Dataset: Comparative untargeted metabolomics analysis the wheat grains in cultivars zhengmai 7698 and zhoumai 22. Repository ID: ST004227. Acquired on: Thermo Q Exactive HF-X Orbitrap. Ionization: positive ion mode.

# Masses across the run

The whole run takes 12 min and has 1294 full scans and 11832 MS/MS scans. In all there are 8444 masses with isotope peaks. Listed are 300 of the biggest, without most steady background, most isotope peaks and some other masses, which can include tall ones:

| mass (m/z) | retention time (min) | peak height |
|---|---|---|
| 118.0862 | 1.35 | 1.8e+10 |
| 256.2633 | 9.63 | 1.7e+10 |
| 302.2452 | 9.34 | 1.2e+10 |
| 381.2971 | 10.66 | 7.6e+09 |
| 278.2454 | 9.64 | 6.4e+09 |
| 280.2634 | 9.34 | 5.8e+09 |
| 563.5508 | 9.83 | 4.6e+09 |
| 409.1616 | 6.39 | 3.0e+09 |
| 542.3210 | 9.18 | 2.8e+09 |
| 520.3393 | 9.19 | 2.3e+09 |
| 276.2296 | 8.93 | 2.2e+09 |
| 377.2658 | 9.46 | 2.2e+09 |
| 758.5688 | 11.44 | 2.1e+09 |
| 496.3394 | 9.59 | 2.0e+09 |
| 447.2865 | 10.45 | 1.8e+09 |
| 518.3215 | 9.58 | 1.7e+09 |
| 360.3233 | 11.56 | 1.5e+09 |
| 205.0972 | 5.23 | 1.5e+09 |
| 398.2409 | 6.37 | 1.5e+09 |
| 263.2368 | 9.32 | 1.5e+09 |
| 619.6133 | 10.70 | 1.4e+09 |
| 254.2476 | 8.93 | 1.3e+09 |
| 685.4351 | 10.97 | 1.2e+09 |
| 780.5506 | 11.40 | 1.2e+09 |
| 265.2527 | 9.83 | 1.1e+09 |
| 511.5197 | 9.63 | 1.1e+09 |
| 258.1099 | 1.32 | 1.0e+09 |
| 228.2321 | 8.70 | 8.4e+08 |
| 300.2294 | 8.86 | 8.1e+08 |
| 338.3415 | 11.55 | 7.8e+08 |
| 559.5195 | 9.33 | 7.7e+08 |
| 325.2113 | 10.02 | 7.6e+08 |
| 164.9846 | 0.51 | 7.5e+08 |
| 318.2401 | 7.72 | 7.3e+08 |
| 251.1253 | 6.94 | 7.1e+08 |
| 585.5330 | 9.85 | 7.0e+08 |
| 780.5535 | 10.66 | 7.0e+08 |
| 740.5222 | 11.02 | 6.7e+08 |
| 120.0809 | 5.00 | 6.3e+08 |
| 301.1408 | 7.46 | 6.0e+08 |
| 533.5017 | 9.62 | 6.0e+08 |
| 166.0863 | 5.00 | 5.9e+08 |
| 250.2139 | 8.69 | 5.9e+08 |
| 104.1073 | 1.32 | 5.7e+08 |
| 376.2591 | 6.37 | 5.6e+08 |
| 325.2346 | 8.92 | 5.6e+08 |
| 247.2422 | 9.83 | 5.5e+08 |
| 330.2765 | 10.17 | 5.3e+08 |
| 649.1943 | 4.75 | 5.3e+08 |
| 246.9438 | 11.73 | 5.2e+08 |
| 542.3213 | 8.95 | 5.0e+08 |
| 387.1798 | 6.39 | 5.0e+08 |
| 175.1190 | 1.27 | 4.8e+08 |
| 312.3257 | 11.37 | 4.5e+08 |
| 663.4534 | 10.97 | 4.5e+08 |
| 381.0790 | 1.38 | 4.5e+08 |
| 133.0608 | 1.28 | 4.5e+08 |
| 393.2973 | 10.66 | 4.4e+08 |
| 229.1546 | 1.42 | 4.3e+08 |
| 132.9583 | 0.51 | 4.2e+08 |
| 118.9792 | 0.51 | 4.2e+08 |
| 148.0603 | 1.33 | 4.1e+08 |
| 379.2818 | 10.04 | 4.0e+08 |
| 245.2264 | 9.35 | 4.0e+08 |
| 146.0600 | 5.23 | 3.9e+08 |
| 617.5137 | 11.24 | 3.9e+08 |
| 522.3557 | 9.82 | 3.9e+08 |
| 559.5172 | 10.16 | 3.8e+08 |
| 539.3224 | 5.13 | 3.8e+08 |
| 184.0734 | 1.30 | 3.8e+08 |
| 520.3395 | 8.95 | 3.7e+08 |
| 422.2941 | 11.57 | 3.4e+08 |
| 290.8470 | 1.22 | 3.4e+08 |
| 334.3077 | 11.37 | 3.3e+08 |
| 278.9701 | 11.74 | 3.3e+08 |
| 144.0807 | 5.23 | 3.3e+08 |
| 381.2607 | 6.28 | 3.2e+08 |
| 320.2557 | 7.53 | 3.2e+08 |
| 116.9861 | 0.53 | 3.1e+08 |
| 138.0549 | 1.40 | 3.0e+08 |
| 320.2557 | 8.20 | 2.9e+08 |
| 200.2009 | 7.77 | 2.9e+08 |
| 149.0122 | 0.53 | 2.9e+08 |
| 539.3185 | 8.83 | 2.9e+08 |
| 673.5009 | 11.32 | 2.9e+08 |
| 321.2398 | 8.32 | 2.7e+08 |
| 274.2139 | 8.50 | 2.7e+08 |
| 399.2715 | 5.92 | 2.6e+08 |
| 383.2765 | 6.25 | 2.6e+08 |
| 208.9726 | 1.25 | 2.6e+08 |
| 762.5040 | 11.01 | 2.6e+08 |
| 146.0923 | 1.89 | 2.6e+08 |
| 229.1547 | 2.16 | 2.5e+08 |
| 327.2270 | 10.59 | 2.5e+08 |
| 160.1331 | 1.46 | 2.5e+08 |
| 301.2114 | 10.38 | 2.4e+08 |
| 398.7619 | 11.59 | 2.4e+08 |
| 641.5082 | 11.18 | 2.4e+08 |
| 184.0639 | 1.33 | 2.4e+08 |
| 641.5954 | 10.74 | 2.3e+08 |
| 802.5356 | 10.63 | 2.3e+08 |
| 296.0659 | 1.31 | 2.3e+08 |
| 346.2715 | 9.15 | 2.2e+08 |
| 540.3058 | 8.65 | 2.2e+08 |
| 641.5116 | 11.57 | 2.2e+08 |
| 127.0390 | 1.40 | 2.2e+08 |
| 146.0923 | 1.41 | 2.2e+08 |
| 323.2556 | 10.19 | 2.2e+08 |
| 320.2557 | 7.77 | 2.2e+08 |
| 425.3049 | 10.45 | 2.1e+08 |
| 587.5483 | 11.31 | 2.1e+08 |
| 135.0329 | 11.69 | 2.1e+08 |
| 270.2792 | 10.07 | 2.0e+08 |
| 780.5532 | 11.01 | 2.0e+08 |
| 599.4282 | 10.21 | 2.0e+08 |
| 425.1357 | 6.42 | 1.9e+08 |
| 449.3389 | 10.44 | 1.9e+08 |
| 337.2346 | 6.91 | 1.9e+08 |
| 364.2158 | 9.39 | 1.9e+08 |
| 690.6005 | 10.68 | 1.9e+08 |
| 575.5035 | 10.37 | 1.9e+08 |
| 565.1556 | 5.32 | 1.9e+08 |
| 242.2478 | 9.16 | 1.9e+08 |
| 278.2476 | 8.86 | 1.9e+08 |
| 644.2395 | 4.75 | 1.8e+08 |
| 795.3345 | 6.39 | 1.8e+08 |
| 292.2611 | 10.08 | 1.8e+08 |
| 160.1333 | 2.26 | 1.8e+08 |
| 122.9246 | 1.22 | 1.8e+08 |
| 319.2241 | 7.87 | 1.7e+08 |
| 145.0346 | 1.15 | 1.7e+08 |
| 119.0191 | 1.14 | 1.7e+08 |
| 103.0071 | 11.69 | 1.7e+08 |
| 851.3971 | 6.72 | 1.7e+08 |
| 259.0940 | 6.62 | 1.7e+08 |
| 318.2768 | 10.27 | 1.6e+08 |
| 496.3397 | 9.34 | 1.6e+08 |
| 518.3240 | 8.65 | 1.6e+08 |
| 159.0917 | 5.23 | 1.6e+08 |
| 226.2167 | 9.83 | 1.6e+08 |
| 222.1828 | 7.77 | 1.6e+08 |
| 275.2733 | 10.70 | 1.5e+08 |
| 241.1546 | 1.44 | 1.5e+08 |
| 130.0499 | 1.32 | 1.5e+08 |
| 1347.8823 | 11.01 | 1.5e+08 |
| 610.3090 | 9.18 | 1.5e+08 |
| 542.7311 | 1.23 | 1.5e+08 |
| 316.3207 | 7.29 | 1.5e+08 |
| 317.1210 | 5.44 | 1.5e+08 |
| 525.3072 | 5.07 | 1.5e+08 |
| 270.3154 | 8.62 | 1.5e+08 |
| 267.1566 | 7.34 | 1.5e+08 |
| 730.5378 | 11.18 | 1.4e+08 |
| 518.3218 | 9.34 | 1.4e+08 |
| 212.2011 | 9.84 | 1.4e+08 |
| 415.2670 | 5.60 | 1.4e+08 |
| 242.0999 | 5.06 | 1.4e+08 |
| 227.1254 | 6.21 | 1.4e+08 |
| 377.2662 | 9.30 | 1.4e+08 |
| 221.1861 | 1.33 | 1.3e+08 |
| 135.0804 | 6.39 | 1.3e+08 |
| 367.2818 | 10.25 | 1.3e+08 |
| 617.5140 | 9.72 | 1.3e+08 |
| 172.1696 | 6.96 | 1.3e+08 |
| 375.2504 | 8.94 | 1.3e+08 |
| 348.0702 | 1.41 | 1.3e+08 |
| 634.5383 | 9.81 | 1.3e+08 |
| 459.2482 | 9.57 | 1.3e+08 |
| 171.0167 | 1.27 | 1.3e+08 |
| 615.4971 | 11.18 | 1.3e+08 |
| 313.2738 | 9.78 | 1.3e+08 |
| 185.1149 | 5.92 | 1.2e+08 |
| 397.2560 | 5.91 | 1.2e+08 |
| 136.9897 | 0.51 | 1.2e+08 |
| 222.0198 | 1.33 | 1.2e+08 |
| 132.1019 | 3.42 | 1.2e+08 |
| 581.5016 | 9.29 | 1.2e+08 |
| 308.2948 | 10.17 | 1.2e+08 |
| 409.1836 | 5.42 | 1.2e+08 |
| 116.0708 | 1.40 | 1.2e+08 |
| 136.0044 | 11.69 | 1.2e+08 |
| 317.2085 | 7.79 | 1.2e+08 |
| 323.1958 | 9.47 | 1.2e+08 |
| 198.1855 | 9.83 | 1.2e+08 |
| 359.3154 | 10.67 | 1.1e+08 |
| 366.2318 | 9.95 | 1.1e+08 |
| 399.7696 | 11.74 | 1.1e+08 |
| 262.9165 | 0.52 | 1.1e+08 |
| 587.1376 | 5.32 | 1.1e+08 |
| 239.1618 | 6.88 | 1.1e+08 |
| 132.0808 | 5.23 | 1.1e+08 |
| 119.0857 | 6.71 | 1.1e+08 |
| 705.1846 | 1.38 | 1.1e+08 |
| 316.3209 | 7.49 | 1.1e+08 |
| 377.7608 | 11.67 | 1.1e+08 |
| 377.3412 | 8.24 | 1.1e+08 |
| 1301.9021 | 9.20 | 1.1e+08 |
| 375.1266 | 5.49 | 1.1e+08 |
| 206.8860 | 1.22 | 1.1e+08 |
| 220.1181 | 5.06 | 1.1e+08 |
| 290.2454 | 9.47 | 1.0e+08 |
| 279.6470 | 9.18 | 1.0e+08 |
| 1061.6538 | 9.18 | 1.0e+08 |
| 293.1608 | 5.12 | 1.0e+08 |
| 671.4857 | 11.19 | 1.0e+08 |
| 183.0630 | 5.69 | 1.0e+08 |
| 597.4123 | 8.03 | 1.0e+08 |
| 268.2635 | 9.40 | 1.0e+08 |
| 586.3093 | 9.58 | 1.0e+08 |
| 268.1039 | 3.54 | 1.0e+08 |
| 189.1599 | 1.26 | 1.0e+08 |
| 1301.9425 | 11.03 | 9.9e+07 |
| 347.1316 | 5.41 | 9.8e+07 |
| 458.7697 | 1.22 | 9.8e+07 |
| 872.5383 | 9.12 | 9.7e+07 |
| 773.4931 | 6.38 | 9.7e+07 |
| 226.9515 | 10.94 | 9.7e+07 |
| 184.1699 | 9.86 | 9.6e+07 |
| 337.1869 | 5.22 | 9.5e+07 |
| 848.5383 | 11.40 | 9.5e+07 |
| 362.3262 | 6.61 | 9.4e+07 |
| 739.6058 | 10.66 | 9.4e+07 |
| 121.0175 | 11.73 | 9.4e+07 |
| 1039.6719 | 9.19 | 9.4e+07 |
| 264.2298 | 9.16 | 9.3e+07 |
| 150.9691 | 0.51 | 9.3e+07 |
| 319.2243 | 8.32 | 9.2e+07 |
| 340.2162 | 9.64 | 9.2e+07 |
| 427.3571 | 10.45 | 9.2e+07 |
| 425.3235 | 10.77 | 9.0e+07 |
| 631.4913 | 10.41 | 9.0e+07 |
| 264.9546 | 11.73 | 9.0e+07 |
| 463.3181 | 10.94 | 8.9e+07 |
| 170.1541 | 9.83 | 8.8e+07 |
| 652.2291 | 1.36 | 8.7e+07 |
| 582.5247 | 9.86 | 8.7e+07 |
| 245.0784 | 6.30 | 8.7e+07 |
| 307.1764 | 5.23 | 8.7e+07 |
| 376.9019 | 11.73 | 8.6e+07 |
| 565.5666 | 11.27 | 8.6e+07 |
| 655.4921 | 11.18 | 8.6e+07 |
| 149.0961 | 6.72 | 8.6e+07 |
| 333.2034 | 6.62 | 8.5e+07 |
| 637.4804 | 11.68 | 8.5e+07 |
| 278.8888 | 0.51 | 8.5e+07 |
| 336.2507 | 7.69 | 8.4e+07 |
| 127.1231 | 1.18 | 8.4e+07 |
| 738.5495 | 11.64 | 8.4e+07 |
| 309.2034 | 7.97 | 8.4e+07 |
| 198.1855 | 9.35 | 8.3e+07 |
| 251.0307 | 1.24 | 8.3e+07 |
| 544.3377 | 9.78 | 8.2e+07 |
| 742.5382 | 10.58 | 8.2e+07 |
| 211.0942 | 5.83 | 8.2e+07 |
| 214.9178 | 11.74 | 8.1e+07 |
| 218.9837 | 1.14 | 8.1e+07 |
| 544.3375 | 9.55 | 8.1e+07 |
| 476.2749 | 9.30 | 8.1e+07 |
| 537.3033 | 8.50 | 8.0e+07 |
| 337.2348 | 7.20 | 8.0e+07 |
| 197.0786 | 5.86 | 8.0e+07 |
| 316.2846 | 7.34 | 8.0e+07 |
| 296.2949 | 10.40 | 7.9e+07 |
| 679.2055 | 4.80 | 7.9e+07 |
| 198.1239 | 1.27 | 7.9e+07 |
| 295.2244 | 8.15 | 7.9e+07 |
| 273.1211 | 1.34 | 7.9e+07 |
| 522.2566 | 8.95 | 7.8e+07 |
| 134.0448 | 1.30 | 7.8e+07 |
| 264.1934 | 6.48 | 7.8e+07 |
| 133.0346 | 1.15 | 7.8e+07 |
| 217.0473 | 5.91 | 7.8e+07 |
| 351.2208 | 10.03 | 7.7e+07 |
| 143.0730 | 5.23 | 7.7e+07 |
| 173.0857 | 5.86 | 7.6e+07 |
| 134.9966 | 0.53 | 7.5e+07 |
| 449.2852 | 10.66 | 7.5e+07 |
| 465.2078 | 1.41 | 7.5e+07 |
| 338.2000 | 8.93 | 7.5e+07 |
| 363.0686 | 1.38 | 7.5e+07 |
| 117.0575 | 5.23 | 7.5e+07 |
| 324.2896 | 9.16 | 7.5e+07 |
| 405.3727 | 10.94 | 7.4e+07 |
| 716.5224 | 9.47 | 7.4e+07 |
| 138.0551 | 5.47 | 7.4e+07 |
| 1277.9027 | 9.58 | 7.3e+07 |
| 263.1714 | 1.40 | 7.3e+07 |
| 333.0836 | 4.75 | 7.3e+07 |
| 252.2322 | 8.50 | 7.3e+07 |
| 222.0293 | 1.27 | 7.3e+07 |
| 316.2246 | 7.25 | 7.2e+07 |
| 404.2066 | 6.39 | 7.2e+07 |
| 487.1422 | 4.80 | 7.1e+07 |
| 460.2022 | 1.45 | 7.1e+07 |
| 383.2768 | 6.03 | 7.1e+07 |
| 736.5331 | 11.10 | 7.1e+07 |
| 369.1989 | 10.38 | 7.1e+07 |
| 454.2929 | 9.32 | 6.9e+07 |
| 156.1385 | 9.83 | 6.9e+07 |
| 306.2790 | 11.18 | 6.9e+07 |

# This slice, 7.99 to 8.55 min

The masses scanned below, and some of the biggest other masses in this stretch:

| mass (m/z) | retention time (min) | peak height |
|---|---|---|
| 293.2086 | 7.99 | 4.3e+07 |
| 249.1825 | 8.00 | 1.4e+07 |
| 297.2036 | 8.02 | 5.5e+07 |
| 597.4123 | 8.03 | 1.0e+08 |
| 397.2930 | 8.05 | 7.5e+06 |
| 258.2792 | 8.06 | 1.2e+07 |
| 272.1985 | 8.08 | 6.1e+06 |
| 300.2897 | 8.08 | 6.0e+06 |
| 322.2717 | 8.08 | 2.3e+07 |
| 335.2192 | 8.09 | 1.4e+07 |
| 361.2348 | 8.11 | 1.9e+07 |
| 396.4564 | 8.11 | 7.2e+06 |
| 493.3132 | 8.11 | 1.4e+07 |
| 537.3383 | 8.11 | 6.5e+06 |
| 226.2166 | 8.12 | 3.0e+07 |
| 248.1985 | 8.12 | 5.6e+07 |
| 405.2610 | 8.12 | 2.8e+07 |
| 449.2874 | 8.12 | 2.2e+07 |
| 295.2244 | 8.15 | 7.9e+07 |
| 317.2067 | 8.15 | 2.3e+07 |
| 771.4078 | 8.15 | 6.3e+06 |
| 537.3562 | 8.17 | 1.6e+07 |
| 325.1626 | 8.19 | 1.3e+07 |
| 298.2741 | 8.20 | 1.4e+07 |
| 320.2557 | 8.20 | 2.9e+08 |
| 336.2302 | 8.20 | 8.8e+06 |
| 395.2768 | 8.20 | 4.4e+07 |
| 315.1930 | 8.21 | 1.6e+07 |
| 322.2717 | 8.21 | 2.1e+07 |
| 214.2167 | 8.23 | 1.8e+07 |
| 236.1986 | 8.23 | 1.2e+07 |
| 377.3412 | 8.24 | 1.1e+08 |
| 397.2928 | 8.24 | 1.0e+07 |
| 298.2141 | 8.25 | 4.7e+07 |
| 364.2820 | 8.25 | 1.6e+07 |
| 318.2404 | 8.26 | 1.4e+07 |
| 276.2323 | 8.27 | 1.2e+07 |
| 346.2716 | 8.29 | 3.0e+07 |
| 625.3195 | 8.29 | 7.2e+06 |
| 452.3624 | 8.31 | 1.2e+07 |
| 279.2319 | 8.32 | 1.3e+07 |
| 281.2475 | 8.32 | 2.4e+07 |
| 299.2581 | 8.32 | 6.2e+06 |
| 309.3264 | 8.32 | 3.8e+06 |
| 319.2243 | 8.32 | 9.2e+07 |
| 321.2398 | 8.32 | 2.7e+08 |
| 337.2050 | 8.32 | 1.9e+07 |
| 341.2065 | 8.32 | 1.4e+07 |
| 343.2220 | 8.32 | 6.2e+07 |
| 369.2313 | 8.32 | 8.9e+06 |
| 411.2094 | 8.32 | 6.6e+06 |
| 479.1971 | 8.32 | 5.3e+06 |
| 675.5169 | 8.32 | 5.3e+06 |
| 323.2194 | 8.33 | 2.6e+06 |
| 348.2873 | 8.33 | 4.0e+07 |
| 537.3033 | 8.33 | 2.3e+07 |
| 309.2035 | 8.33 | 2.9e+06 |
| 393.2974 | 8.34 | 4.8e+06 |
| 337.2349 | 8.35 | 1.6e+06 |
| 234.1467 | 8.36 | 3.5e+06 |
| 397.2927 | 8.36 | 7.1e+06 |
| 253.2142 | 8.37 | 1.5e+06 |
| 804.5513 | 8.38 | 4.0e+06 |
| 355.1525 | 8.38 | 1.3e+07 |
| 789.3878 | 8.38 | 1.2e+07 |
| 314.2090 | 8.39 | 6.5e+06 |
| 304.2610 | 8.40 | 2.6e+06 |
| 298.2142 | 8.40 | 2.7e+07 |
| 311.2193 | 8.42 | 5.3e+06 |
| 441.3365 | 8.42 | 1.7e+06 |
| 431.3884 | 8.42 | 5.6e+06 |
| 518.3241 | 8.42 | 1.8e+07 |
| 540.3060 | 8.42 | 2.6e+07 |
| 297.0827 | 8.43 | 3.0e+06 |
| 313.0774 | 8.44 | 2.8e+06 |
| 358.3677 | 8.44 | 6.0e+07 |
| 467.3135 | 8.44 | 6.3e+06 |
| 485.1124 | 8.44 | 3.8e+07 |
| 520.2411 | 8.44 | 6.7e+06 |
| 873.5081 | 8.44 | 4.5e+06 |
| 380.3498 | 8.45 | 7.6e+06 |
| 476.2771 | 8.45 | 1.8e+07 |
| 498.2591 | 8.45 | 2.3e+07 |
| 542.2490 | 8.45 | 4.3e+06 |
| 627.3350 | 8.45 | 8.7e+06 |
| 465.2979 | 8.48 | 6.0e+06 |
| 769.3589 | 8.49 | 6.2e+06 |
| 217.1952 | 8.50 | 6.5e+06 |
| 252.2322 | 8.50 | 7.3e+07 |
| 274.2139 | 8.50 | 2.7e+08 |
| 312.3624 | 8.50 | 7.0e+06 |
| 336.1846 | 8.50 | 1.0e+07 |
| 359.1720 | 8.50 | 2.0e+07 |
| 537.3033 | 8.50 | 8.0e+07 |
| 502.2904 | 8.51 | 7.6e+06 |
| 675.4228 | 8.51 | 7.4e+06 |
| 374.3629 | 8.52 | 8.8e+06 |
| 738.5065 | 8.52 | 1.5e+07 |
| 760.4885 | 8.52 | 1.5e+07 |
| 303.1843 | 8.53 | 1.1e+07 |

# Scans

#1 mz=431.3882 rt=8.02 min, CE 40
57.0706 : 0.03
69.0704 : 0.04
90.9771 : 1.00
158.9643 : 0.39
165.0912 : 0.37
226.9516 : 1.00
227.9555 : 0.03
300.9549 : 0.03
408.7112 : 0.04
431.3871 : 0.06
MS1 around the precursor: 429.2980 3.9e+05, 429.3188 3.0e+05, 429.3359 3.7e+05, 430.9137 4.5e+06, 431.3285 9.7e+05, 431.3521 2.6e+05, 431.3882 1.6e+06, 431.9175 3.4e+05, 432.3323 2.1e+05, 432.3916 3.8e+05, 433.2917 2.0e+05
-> Ion formula C29H51O2+; adduct and structure open. Much of the strong signal is not assigned to this ion. The spectrum may be mixed.

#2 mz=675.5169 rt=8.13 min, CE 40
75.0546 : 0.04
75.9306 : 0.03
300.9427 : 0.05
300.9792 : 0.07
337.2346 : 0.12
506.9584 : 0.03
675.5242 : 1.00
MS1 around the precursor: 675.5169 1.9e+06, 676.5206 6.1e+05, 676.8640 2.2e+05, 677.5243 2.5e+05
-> Likely inorganic or metal-containing ion.

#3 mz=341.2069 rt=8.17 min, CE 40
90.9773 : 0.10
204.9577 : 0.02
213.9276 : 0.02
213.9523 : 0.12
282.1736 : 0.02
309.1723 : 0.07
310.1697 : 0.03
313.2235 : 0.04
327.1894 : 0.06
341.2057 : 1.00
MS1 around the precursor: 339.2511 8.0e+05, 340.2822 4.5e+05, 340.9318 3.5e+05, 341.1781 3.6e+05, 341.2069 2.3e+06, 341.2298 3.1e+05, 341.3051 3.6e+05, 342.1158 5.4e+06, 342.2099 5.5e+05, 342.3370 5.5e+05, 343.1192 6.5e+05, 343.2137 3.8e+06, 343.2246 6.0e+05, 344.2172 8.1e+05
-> Formula: undetermined. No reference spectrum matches.

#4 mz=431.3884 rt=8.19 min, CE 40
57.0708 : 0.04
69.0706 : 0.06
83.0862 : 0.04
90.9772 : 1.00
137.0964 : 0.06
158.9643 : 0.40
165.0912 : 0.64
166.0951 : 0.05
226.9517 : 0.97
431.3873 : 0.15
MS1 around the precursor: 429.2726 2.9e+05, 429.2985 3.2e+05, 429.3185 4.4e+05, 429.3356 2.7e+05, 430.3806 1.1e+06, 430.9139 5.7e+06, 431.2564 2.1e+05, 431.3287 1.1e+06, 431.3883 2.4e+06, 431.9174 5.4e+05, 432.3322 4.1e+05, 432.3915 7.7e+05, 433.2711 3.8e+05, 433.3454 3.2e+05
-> Ion formula C29H51O2+; adduct and structure open. Much of the strong signal is not assigned to this ion. The spectrum may be mixed.

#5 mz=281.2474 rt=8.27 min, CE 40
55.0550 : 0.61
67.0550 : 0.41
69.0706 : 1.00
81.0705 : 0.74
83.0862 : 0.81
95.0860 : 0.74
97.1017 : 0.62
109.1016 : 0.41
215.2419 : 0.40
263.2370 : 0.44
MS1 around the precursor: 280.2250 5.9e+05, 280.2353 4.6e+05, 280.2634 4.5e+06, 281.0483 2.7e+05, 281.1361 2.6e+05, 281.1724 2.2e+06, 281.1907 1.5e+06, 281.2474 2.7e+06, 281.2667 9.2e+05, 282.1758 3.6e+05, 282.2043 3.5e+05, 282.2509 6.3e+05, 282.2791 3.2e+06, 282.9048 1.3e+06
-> Ion formula C18H33O2+; adduct and structure open.
Peaks:
- 55.0550: C4H7+
- 67.0550: C5H7+
- 69.0706: C5H9+
- 81.0705: C6H9+
- 83.0862: C6H11+ (C12H22O2 lost)
- 95.0860: C7H11+ (C11H22O2 lost)
- 97.1017: C7H13+ (C11H20O2 lost)
- 109.1016: C8H13+ (C10H20O2 lost)
- 263.2370: C18H31O+ (H2O lost)

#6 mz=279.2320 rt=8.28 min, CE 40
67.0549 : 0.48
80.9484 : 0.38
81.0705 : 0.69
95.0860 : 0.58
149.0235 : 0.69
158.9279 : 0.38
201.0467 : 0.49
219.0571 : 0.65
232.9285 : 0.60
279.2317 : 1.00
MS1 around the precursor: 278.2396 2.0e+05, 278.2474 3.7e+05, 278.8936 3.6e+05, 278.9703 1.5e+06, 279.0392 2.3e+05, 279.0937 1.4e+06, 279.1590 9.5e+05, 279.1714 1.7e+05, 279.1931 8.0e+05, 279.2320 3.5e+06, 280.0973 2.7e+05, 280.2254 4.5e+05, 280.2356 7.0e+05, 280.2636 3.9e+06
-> Ion formula C18H31O2+; adduct and structure open. The spectrum may be mixed.

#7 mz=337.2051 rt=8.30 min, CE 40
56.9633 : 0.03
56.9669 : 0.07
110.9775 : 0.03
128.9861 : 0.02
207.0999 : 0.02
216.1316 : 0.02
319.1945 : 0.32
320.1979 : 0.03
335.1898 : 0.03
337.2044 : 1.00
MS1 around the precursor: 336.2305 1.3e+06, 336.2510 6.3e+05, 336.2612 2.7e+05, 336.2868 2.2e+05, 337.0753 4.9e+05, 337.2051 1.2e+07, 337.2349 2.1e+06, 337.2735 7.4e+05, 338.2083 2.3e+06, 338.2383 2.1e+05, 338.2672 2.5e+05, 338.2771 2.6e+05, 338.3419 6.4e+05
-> Neutral losses: H2O to 319.1945. Tentative formulas, best first: C16H33O5S+, score 0.10. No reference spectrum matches.

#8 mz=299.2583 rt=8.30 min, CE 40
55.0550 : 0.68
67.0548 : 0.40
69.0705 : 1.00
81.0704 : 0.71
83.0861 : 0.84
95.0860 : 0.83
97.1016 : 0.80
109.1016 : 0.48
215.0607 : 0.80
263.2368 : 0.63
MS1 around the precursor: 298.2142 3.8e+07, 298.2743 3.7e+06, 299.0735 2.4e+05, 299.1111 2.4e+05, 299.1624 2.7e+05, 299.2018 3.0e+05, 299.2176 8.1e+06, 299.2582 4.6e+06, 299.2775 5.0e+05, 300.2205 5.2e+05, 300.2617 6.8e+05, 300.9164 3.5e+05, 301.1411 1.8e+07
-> Ion formula C18H35O3+; adduct and structure open.
Peaks:
- 55.0550: C4H7+
- 67.0548: C5H7+
- 69.0705: C5H9+
- 81.0704: C6H9+
- 83.0861: C6H11+
- 95.0860: C7H11+
- 97.1016: C7H13+
- 109.1016: C8H13+ (C10H22O3 lost)
- 263.2368: C18H31O+ (2 H2O lost)

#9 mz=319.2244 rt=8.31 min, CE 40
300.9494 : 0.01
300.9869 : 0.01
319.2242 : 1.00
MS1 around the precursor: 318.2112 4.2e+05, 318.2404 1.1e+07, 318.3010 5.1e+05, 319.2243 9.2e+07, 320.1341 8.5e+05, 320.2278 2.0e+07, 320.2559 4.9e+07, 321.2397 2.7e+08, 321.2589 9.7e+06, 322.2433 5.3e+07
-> Ion formula C18H32NaO3+; adduct and structure open. Another ion of the same compound would help confirm this.

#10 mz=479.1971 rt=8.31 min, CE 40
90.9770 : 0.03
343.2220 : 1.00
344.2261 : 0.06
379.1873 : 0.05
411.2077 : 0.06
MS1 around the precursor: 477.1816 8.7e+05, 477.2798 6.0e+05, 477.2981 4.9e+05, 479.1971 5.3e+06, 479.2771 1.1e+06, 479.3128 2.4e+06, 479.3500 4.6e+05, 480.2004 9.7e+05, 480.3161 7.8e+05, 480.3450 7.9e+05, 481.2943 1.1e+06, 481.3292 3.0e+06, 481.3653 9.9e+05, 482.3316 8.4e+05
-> Formula: undetermined. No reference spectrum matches.

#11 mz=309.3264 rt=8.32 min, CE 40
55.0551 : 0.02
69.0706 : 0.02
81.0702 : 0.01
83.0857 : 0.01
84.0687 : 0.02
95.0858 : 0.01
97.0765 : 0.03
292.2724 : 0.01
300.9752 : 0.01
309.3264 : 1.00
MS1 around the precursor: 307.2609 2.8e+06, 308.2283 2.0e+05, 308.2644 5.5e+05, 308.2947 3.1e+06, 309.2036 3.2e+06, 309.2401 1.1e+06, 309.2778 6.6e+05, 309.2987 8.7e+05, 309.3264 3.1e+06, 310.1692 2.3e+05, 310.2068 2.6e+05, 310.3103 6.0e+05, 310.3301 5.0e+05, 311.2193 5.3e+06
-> Likely formula C20H40N2 ([M+H]+, ion C20H41N2+). The spectrum may be mixed.
Peaks:
- 55.0551: C4H7+
- 69.0706: C5H9+
- 81.0702: C6H9+
- 83.0857: C6H11+
- 95.0858: C7H11+
- 97.0765: C5H9N2+
- 309.3264: precursor
Candidates for C20H40N2 [M+H]+, with the chance of each:
- 2-heptadecyl-4,5-dihydro-1H-imidazole, CCCCCCCCCCCCCCCCCC1=NCCN1 (28%)
- 2-(15-methylhexadecyl)-4,5-dihydro-1H-imidazole, CC(C)CCCCCCCCCCCCCCC1=NCCN1 (8%)
- none of these (64%)

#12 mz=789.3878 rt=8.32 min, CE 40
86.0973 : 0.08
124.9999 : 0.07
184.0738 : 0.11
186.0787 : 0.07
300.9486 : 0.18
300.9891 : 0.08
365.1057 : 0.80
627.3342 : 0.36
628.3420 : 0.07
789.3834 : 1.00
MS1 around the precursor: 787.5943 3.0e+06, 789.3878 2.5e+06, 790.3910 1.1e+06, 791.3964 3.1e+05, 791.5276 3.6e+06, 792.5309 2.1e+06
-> Neutral losses: C6H10O5 to 627.3342. By mass alone: 86.0973 C5H12N+. Formula: undetermined. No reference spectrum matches.

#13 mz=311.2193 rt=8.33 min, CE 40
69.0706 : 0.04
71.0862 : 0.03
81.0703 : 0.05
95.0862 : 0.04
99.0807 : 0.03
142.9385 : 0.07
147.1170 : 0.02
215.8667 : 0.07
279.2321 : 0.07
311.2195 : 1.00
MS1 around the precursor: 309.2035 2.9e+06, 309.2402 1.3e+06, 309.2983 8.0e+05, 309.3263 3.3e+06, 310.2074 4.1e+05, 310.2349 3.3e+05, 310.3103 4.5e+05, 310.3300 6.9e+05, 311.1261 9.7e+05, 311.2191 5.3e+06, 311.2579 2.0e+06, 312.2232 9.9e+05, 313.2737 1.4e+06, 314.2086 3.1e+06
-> Likely formula C16H32O4 ([M+Na]+, ion C16H32NaO4+). This scan alone may not settle the call.
Peaks:
- 69.0706: C5H9+
- 71.0862: C5H11+
- 81.0703: C6H9+
- 95.0862: C7H11+
- 99.0807: C6H11O+
- 147.1170: C11H15+
- 311.2195: precursor

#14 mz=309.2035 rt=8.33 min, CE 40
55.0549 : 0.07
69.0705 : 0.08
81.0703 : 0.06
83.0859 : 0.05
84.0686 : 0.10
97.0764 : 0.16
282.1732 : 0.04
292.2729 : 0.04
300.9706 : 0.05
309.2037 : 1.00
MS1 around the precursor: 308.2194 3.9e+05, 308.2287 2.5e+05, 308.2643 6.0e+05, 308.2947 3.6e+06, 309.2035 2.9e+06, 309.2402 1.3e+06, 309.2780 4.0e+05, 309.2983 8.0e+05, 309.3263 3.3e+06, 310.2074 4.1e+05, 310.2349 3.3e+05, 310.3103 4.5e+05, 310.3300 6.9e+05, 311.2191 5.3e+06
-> Ion formula probably C16H30NaO4+. This scan alone may not settle the call. The spectrum may be mixed.

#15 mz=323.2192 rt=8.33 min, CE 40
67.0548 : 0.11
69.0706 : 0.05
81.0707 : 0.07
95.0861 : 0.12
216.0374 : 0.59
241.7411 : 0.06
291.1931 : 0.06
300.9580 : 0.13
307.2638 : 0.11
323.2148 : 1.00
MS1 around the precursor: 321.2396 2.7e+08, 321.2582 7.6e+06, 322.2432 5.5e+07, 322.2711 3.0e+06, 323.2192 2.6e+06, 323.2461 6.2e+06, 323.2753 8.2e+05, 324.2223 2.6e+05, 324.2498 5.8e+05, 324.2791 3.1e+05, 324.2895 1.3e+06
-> Ion formula probably C17H32NaO4+. Another ion of the same compound would help confirm this. The spectrum may be mixed.

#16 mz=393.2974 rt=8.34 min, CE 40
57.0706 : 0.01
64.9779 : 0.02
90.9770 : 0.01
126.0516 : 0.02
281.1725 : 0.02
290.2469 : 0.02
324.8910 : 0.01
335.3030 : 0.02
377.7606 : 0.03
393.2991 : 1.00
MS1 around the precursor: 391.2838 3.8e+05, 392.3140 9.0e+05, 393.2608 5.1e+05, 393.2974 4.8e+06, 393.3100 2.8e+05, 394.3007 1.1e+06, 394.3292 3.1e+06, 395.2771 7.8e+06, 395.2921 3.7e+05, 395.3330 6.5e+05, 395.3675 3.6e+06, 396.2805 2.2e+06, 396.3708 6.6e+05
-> By mass alone: 57.0706 C4H9+. Formula: undetermined. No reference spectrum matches.

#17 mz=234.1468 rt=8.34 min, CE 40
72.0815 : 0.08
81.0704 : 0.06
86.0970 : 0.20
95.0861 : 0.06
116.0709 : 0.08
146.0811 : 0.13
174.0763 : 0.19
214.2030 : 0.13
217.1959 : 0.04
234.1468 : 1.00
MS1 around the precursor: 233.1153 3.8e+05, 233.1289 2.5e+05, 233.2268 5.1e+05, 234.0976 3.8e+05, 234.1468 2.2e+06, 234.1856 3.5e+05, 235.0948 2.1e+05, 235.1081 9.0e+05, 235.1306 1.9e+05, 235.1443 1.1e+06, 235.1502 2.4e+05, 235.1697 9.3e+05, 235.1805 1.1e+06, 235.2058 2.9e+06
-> By mass alone: 146.0811 C6H12NO3+, 116.0709 C5H10NO2+, 95.0861 C7H11+, 86.0970 C5H12N+, 81.0704 C6H9+, 72.0815 C4H10N+. Possible markers: 86.0970 (leucine or isoleucine immonium). Formula: undetermined. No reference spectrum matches.

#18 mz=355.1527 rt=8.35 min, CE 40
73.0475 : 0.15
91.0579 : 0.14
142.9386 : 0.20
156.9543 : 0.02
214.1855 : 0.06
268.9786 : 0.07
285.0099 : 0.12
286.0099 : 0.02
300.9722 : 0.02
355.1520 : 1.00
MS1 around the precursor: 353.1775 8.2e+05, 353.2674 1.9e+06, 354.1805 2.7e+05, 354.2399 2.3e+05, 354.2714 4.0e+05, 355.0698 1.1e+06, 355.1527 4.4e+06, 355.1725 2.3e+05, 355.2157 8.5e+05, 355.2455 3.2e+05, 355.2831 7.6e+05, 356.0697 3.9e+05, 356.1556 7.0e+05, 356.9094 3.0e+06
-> Likely siloxane background ion.

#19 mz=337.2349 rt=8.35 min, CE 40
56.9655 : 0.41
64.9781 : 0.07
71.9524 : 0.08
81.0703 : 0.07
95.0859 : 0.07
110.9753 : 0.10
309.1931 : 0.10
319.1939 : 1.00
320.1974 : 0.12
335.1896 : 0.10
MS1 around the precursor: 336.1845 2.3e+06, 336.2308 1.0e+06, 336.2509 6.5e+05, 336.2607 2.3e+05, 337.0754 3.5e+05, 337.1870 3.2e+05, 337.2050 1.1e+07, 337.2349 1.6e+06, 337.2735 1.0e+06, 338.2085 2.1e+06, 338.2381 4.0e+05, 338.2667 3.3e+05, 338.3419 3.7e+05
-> Ion formula probably C18H34NaO4+. This spectrum alone may not be enough to confirm it. The spectrum may be mixed.

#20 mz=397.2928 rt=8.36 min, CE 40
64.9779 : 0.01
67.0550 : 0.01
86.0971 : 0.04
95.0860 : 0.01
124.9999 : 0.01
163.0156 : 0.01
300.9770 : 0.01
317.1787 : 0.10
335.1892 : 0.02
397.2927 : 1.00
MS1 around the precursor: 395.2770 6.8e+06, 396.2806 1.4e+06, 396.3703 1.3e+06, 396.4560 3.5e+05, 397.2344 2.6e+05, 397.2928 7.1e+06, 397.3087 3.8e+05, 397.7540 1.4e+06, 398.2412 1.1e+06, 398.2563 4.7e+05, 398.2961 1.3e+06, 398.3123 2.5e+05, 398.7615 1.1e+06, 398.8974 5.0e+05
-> By mass alone: 95.0860 C7H11+, 86.0971 C5H12N+, 67.0550 C5H7+. Formula: undetermined. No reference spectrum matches.

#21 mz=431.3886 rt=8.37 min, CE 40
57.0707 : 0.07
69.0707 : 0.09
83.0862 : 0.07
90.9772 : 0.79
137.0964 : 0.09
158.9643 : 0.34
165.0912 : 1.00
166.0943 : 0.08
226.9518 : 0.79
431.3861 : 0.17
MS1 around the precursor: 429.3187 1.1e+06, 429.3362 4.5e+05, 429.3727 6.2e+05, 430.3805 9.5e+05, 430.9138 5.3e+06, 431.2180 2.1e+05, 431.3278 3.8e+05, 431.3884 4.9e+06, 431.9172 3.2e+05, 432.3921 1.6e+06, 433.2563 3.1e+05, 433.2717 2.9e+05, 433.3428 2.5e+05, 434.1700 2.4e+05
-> [M+H]+ of C29H50O2; probably alpha-Tocopherol, Cc1c(C)c2c(c(C)c1O)CCC(C)(CCCC(C)CCCC(C)CCCC(C)C)O2 or a near isomer. Much of the strong signal is not assigned to this ion. The spectrum may be mixed.

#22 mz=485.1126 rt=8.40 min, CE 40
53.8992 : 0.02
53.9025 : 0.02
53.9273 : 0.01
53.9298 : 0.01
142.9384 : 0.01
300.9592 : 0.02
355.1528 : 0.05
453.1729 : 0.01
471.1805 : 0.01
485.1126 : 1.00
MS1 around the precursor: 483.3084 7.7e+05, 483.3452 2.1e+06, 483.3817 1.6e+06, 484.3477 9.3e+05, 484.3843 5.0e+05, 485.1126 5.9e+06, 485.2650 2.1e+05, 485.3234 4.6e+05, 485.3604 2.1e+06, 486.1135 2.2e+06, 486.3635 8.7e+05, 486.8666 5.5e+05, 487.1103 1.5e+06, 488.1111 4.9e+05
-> Ion formula probably C23H21F3N2NaO3S+. Another ion of the same compound would help confirm this.

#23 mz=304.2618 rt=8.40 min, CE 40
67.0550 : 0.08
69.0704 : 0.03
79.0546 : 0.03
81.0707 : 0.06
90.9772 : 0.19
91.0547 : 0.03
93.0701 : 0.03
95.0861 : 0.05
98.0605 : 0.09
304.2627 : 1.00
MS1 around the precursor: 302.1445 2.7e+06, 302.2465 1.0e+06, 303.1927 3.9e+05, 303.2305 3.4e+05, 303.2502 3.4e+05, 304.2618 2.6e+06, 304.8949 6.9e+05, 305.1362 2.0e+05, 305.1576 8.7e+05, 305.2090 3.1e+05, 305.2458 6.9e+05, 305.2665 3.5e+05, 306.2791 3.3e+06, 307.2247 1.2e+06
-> By mass alone: 98.0605 C5H8NO+, 95.0861 C7H11+, 93.0701 C7H9+, 91.0547 C7H7+, 81.0707 C6H9+, 79.0546 C6H7+, 69.0704 C5H9+, 67.0550 C5H7+. Formula: undetermined. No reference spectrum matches.

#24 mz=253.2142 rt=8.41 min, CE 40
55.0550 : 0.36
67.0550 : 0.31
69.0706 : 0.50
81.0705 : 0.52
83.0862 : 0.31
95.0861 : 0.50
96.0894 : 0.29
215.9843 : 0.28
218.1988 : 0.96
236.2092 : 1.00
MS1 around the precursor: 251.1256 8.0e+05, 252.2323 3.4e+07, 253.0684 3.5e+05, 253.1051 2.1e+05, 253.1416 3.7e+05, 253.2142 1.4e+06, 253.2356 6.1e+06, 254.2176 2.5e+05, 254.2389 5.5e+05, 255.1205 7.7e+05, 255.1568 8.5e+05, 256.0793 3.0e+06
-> Formula: undetermined. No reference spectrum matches. The spectrum may be mixed.

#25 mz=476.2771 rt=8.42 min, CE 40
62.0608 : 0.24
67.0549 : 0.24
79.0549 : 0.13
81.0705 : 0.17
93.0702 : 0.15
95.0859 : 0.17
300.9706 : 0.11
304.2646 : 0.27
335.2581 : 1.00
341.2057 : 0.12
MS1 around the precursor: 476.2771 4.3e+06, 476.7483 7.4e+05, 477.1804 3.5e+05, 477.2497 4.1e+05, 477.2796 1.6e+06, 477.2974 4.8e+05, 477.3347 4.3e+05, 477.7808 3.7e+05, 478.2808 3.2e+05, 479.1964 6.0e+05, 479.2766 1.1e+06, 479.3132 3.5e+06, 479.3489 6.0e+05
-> Lipid: LPE 18:3 (C23H42NO7P, [M+H]+). Double-bond position and branching are not determined.
Peaks:
- 62.0608: C2H8NO+
- 67.0549: C5H7+
- 79.0549: C6H7+
- 81.0705: C6H9+
- 93.0702: C7H9+
- 95.0859: C7H11+
- 304.2646: C20H34NO+ (C3H9O6P lost)
- 335.2581: C21H35O3+ (C2H8NO4P lost)

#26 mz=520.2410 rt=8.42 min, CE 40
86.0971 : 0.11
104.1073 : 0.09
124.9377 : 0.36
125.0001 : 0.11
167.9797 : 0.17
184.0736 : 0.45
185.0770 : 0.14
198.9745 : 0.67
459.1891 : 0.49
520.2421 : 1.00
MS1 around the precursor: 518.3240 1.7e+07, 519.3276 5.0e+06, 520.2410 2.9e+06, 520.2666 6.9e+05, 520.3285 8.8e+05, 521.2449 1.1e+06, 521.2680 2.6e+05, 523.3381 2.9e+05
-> Elutes with scan 25, and the two masses fit one molecule, C23H42NO7P, as [M+H]+ there and [M+2Na-H]+ here. Without that clue: By mass alone: 104.1073 C5H14NO+, 86.0971 C5H12N+. Formula: undetermined. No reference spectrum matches.

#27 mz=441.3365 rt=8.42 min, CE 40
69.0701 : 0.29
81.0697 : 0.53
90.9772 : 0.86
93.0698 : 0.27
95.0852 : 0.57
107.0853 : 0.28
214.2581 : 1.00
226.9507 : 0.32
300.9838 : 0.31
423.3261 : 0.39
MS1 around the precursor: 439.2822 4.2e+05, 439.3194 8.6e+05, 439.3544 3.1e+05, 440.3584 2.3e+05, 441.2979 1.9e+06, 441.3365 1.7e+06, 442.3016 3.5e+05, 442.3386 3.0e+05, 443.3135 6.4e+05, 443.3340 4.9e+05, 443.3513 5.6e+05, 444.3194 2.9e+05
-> Ion formula probably C29H45O3+. The spectrum may be mixed.
Peaks:
- 69.0701: C5H9+
- 81.0697: C6H9+
- 93.0698: C7H9+
- 95.0852: C7H11+
- 107.0853: C8H11+
- 423.3261: C29H43O2+ (H2O lost)

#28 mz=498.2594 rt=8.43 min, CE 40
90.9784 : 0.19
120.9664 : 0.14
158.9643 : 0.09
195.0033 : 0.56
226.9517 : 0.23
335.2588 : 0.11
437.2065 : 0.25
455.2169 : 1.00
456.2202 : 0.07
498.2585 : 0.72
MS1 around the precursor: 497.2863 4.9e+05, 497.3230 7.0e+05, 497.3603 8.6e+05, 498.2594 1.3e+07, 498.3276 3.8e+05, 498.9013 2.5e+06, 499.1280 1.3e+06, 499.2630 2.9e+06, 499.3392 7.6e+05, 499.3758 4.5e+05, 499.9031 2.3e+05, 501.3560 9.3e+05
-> Appears at about the same time as scan 25, and together they fit one molecule, C23H42NO7P, as [M+H]+ there and [M+Na]+ here. Probably LPE 18:3, C23H42NO7P, as [M+Na]+.
Peaks:
- 90.9784: C3NaO2+
- 195.0033: C3H9NaO6P+
- 335.2588: C21H35O3+ (C2H7NNaO4P lost)
- 437.2065: C21H35NaO6P+ (C2H7NO lost)
- 455.2169: C21H37NaO7P+ (C2H5N lost)
- 498.2585: precursor

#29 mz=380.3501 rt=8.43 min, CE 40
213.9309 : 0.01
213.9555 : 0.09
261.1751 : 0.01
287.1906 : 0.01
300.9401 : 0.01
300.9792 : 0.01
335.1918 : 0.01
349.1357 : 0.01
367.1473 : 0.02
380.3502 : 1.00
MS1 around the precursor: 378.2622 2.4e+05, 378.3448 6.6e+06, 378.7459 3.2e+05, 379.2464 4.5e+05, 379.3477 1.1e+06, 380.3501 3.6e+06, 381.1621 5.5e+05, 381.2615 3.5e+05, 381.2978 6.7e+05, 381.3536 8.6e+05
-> Ion formula C22H47NNaO2+; adduct and structure open. Another ion of the same compound would help confirm this.

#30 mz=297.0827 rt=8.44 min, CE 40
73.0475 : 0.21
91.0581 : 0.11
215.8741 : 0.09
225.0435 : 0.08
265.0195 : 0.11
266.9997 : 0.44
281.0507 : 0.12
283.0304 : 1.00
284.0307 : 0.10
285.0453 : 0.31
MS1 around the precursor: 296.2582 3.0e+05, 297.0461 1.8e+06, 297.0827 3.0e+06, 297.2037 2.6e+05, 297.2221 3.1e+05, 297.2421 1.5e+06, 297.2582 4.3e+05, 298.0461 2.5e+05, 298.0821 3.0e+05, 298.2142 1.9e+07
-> Formula: undetermined. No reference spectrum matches. The spectrum may be mixed.

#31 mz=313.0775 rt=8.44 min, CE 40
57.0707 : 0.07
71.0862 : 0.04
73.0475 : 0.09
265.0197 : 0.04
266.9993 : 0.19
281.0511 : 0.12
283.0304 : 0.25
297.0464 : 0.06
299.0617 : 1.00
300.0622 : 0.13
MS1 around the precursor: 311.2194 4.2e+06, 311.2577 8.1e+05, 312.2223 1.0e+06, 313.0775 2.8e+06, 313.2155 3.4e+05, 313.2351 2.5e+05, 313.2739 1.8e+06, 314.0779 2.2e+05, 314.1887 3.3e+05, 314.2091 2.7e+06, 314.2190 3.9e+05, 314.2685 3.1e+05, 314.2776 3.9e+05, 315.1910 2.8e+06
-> Neutral losses: CH4O to 281.0511. By mass alone: 57.0707 C4H9+. Formula: undetermined. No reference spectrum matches.

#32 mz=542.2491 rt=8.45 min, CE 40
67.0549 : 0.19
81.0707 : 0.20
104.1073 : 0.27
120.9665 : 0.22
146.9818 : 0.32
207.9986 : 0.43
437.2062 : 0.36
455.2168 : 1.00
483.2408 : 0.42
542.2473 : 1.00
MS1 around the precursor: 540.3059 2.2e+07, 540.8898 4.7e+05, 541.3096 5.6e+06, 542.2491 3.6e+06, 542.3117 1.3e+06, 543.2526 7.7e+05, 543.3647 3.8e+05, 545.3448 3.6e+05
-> Ion formula C24H42NNaO9P+; adduct and structure open.
Peaks:
- 67.0549: C5H7+
- 81.0707: C6H9+
- 104.1073: C5H14NO+
- 146.9818: C2H5NaO4P+
- 207.9986: C3H8NNaO6P+
- 483.2408: C24H38NO7P+•
- 542.2473: precursor

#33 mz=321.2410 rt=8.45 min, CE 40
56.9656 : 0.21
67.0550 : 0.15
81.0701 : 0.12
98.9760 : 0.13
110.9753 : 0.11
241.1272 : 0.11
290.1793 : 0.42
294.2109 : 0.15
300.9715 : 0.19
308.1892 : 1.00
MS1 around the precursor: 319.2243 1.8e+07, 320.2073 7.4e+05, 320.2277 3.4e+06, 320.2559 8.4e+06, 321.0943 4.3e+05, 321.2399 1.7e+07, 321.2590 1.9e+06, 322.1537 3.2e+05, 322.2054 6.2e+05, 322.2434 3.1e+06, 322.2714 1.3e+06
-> Elutes with scan 8, and together they fit one molecule, C18H34O3, as [M+H]+ there and [M+Na]+ here. The ion is then C18H34NaO3+.

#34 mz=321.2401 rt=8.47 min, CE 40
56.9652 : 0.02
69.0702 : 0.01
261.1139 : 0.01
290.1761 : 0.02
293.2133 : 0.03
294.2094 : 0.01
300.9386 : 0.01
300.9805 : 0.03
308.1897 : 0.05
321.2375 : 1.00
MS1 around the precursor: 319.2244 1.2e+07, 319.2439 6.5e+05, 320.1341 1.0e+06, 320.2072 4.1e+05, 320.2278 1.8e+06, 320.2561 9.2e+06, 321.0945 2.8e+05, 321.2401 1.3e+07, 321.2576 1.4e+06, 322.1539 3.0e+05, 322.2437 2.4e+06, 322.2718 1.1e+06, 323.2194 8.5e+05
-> Elutes with scan 8, and together they fit one molecule, C18H34O3, as [M+H]+ there and [M+Na]+ here. Going by this scan only: By mass alone: 69.0702 C5H9+. Formula: undetermined. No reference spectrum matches.

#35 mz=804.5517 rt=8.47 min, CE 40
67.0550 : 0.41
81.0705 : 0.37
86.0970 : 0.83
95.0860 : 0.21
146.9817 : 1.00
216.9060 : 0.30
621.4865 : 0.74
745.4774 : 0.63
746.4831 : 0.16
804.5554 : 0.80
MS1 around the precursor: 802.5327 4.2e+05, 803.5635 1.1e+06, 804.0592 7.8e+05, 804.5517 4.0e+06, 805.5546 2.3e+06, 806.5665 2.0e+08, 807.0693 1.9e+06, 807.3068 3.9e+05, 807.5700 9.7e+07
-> A weak lead: PC 36:4, C44H80NO8P, [M+Na]+.
Peaks:
- 67.0550: C5H7+
- 81.0705: C6H9+
- 86.0970: C5H12N+
- 95.0860: C7H11+
- 146.9817: C2H5NaO4P+
- 745.4774: C41H71NaO8P+ (C3H9N lost)
- 804.5554: precursor

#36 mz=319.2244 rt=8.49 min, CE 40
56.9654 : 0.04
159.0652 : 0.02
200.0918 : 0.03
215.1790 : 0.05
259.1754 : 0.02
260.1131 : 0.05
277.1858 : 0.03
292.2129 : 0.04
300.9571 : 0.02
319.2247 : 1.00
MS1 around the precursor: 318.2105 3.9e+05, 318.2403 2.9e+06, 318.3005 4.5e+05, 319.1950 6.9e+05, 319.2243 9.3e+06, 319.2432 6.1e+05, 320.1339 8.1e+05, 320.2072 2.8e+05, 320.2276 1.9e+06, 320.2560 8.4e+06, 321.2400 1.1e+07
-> Ion formula C18H32NaO3+; adduct and structure open. May be an in-source fragment.

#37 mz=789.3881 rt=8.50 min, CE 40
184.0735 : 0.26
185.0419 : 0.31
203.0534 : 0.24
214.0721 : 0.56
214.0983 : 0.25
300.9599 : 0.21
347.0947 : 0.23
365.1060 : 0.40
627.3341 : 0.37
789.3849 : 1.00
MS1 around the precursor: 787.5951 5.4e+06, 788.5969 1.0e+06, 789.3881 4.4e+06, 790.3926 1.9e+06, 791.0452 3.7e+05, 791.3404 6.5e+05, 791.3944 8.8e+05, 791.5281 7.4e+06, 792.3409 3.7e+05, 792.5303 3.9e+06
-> Formula: undetermined. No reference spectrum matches.

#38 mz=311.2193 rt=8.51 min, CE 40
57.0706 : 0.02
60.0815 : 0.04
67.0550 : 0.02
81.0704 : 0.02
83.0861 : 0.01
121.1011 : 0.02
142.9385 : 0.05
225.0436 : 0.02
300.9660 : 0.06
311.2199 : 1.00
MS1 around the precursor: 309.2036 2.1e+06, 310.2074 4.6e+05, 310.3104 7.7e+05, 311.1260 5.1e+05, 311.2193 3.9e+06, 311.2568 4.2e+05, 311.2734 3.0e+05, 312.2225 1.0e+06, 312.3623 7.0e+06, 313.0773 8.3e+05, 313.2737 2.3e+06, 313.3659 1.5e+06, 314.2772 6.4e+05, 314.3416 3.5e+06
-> Likely formula C16H32O4 ([M+Na]+, ion C16H32NaO4+).

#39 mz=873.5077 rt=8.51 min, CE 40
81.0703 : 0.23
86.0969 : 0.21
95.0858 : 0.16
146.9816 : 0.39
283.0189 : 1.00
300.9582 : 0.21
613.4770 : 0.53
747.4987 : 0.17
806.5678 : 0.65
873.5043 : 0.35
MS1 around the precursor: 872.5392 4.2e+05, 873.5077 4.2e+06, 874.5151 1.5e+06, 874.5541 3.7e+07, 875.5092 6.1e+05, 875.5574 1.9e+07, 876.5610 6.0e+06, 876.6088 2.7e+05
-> By mass alone: 95.0858 C7H11+, 86.0969 C5H12N+, 81.0703 C6H9+. Possible markers: 86.0969 (leucine or isoleucine immonium). Formula: undetermined. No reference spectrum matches.

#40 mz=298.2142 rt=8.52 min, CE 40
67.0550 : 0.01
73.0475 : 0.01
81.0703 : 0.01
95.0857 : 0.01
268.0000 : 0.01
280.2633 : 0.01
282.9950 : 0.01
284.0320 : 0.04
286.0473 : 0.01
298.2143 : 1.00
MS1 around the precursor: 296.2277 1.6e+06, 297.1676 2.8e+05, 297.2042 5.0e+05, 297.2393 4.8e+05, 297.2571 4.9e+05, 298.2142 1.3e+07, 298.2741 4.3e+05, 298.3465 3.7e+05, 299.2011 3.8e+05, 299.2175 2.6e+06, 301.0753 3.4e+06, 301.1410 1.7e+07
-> Ion formula probably C18H29NNaO+. Another ion of the same compound would help confirm this.

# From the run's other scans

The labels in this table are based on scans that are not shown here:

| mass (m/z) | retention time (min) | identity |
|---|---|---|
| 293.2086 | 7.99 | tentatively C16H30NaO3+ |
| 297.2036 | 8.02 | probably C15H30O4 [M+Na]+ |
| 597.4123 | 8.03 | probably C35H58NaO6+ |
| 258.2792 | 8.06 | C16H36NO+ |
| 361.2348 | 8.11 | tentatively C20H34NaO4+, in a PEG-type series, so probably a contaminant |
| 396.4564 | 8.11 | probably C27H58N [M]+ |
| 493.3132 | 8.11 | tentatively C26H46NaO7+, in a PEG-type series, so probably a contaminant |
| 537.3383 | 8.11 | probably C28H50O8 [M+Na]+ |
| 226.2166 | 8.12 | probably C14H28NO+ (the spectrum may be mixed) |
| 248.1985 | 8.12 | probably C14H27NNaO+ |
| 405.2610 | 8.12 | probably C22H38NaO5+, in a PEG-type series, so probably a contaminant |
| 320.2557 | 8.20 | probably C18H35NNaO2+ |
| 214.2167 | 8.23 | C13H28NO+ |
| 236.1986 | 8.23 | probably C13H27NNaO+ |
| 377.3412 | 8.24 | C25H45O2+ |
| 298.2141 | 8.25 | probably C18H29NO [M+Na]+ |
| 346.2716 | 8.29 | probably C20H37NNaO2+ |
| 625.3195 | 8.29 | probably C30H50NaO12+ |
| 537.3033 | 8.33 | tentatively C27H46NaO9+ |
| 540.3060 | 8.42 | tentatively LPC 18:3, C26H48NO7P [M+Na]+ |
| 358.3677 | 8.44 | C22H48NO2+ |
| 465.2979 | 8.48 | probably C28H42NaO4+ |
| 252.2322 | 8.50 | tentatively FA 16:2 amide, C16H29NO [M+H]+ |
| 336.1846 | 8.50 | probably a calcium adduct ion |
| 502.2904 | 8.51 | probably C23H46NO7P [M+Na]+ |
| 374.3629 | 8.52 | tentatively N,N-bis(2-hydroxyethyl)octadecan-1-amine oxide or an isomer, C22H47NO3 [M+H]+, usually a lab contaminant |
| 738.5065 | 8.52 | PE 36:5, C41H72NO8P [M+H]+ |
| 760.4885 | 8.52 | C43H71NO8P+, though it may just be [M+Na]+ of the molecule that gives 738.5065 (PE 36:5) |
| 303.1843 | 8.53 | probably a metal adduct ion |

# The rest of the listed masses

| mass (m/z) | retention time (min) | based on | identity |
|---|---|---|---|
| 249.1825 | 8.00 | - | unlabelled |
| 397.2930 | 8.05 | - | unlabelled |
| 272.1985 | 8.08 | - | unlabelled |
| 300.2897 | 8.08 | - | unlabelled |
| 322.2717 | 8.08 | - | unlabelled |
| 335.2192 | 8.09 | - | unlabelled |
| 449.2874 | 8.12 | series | probably a PEG-type polymer or detergent, in a series 44.026 Da apart in neutral mass |
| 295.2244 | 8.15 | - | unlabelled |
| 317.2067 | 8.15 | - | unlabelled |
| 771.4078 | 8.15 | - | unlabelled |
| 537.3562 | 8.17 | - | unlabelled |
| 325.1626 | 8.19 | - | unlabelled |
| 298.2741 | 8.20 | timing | probably [M+H]+ of the molecule that gives 320.2557 (C18H35NO2) |
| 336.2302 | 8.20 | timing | probably [M+K]+ of the molecule that gives 320.2557 (C18H35NO2) |
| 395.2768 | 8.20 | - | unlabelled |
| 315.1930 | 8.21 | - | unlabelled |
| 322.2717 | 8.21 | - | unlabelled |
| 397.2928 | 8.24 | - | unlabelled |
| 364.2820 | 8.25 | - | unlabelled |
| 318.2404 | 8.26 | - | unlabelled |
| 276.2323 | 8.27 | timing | probably [M+H]+ of the molecule that gives 298.2141 (C18H29NO) |
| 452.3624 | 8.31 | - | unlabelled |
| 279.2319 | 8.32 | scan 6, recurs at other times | probably C18H31O2+ (the spectrum may be mixed) (perhaps background, or a peak's tail) |
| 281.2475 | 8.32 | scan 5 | C18H33O2+ |
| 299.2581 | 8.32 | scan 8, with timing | probably [M+H]+ of the molecule that gives 321.2398 (tentatively C18H34O3) |
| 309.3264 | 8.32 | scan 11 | probably C20H40N2 [M+H]+ (the spectrum may be mixed) |
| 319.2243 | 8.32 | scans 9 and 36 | probably C18H32NaO3+ |
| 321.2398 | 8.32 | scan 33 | tentatively C18H34NaO3+ (the spectrum may be mixed), which with 299.2581 and 343.2220 fits [M+Na]+ of C18H34O3 |
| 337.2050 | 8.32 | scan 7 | unlabelled |
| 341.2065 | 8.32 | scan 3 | unlabelled |
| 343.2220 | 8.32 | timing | probably [M+2Na-H]+ of the molecule that gives 321.2398 (tentatively C18H34O3) |
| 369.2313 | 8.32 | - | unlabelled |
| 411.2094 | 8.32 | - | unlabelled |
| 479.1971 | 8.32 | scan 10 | unlabelled |
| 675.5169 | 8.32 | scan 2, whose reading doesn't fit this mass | unlabelled |
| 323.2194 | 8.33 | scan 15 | tentatively C17H32NaO4+ (the spectrum may be mixed) |
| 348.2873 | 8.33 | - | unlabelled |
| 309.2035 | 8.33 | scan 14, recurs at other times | tentatively C16H30NaO4+ (the spectrum may be mixed) (perhaps background, or a peak's tail) |
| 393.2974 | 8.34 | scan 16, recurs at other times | unlabelled (perhaps background, or a peak's tail) |
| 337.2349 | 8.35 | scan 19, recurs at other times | tentatively C18H34NaO4+ (the spectrum may be mixed) (perhaps background, or a peak's tail) |
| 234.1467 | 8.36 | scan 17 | unlabelled |
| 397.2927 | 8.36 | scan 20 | unlabelled |
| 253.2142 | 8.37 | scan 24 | unlabelled |
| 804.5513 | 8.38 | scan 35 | tentatively PC 36:4, C44H80NO8P [M+Na]+ |
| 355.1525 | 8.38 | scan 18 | probably a siloxane background ion |
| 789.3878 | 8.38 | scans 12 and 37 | unlabelled |
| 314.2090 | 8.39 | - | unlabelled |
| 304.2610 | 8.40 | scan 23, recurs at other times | unlabelled (perhaps background, or a peak's tail) |
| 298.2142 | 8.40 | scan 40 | tentatively C18H29NNaO+ |
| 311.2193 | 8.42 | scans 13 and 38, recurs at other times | probably C16H32O4 [M+Na]+ (perhaps background, or a peak's tail) |
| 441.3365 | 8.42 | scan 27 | tentatively C29H45O3+ (the spectrum may be mixed) |
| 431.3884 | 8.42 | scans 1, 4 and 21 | likely alpha-Tocopherol or an isomer, C29H50O2 [M+H]+ (the spectrum may be mixed) |
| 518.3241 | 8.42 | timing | probably [M+H]+ of the molecule that gives 540.3060 (tentatively LPC 18:3) |
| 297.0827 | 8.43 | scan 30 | unlabelled |
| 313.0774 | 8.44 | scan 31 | unlabelled |
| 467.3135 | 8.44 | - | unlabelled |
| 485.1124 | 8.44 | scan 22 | tentatively C23H21F3N2NaO3S+ |
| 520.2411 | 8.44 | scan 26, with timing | probably [M+2Na-H]+ of the molecule that gives 498.2591 (likely LPE 18:3) |
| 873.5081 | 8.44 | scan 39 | unlabelled |
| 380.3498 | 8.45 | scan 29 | probably C22H47NNaO2+ |
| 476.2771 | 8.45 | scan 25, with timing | probably [M+H]+ of the molecule that gives 498.2591 (likely LPE 18:3) |
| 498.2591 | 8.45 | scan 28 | likely LPE 18:3, C23H42NO7P [M+Na]+ |
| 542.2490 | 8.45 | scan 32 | C24H42NNaO9P+ |
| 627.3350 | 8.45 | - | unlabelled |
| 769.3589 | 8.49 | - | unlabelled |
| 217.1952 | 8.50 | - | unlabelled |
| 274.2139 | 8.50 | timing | probably [M+Na]+ of the molecule that gives 252.2322 (tentatively FA 16:2 amide) |
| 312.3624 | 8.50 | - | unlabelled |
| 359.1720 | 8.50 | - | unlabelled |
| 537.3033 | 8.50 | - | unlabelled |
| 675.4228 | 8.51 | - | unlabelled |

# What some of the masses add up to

- At 8.20 min, 3 masses probably come from one molecule, C18H35NO2: 320.2557 [M+Na]+, 298.2741 [M+H]+ and 336.2302 [M+K]+.
- At 8.25 min, 2 masses probably come from one molecule, C18H29NO: 298.2141 [M+Na]+ and 276.2323 [M+H]+.
- At 8.32 min, 3 masses probably come from one molecule, C18H34O3: 321.2398 [M+Na]+, 299.2581 [M+H]+ and 343.2220 [M+2Na-H]+.
- At 8.42 min, 2 masses probably come from one molecule, tentatively LPC 18:3 (C26H48NO7P): 540.3060 [M+Na]+ and 518.3241 [M+H]+.
- At 8.45 min, 3 masses probably come from one molecule, likely LPE 18:3 (C23H42NO7P): 498.2591 [M+Na]+, 476.2771 [M+H]+ and 520.2411 [M+2Na-H]+.
- At 8.50 min, 2 masses probably come from one molecule, tentatively FA 16:2 amide (C16H29NO): 252.2322 [M+H]+ and 274.2139 [M+Na]+.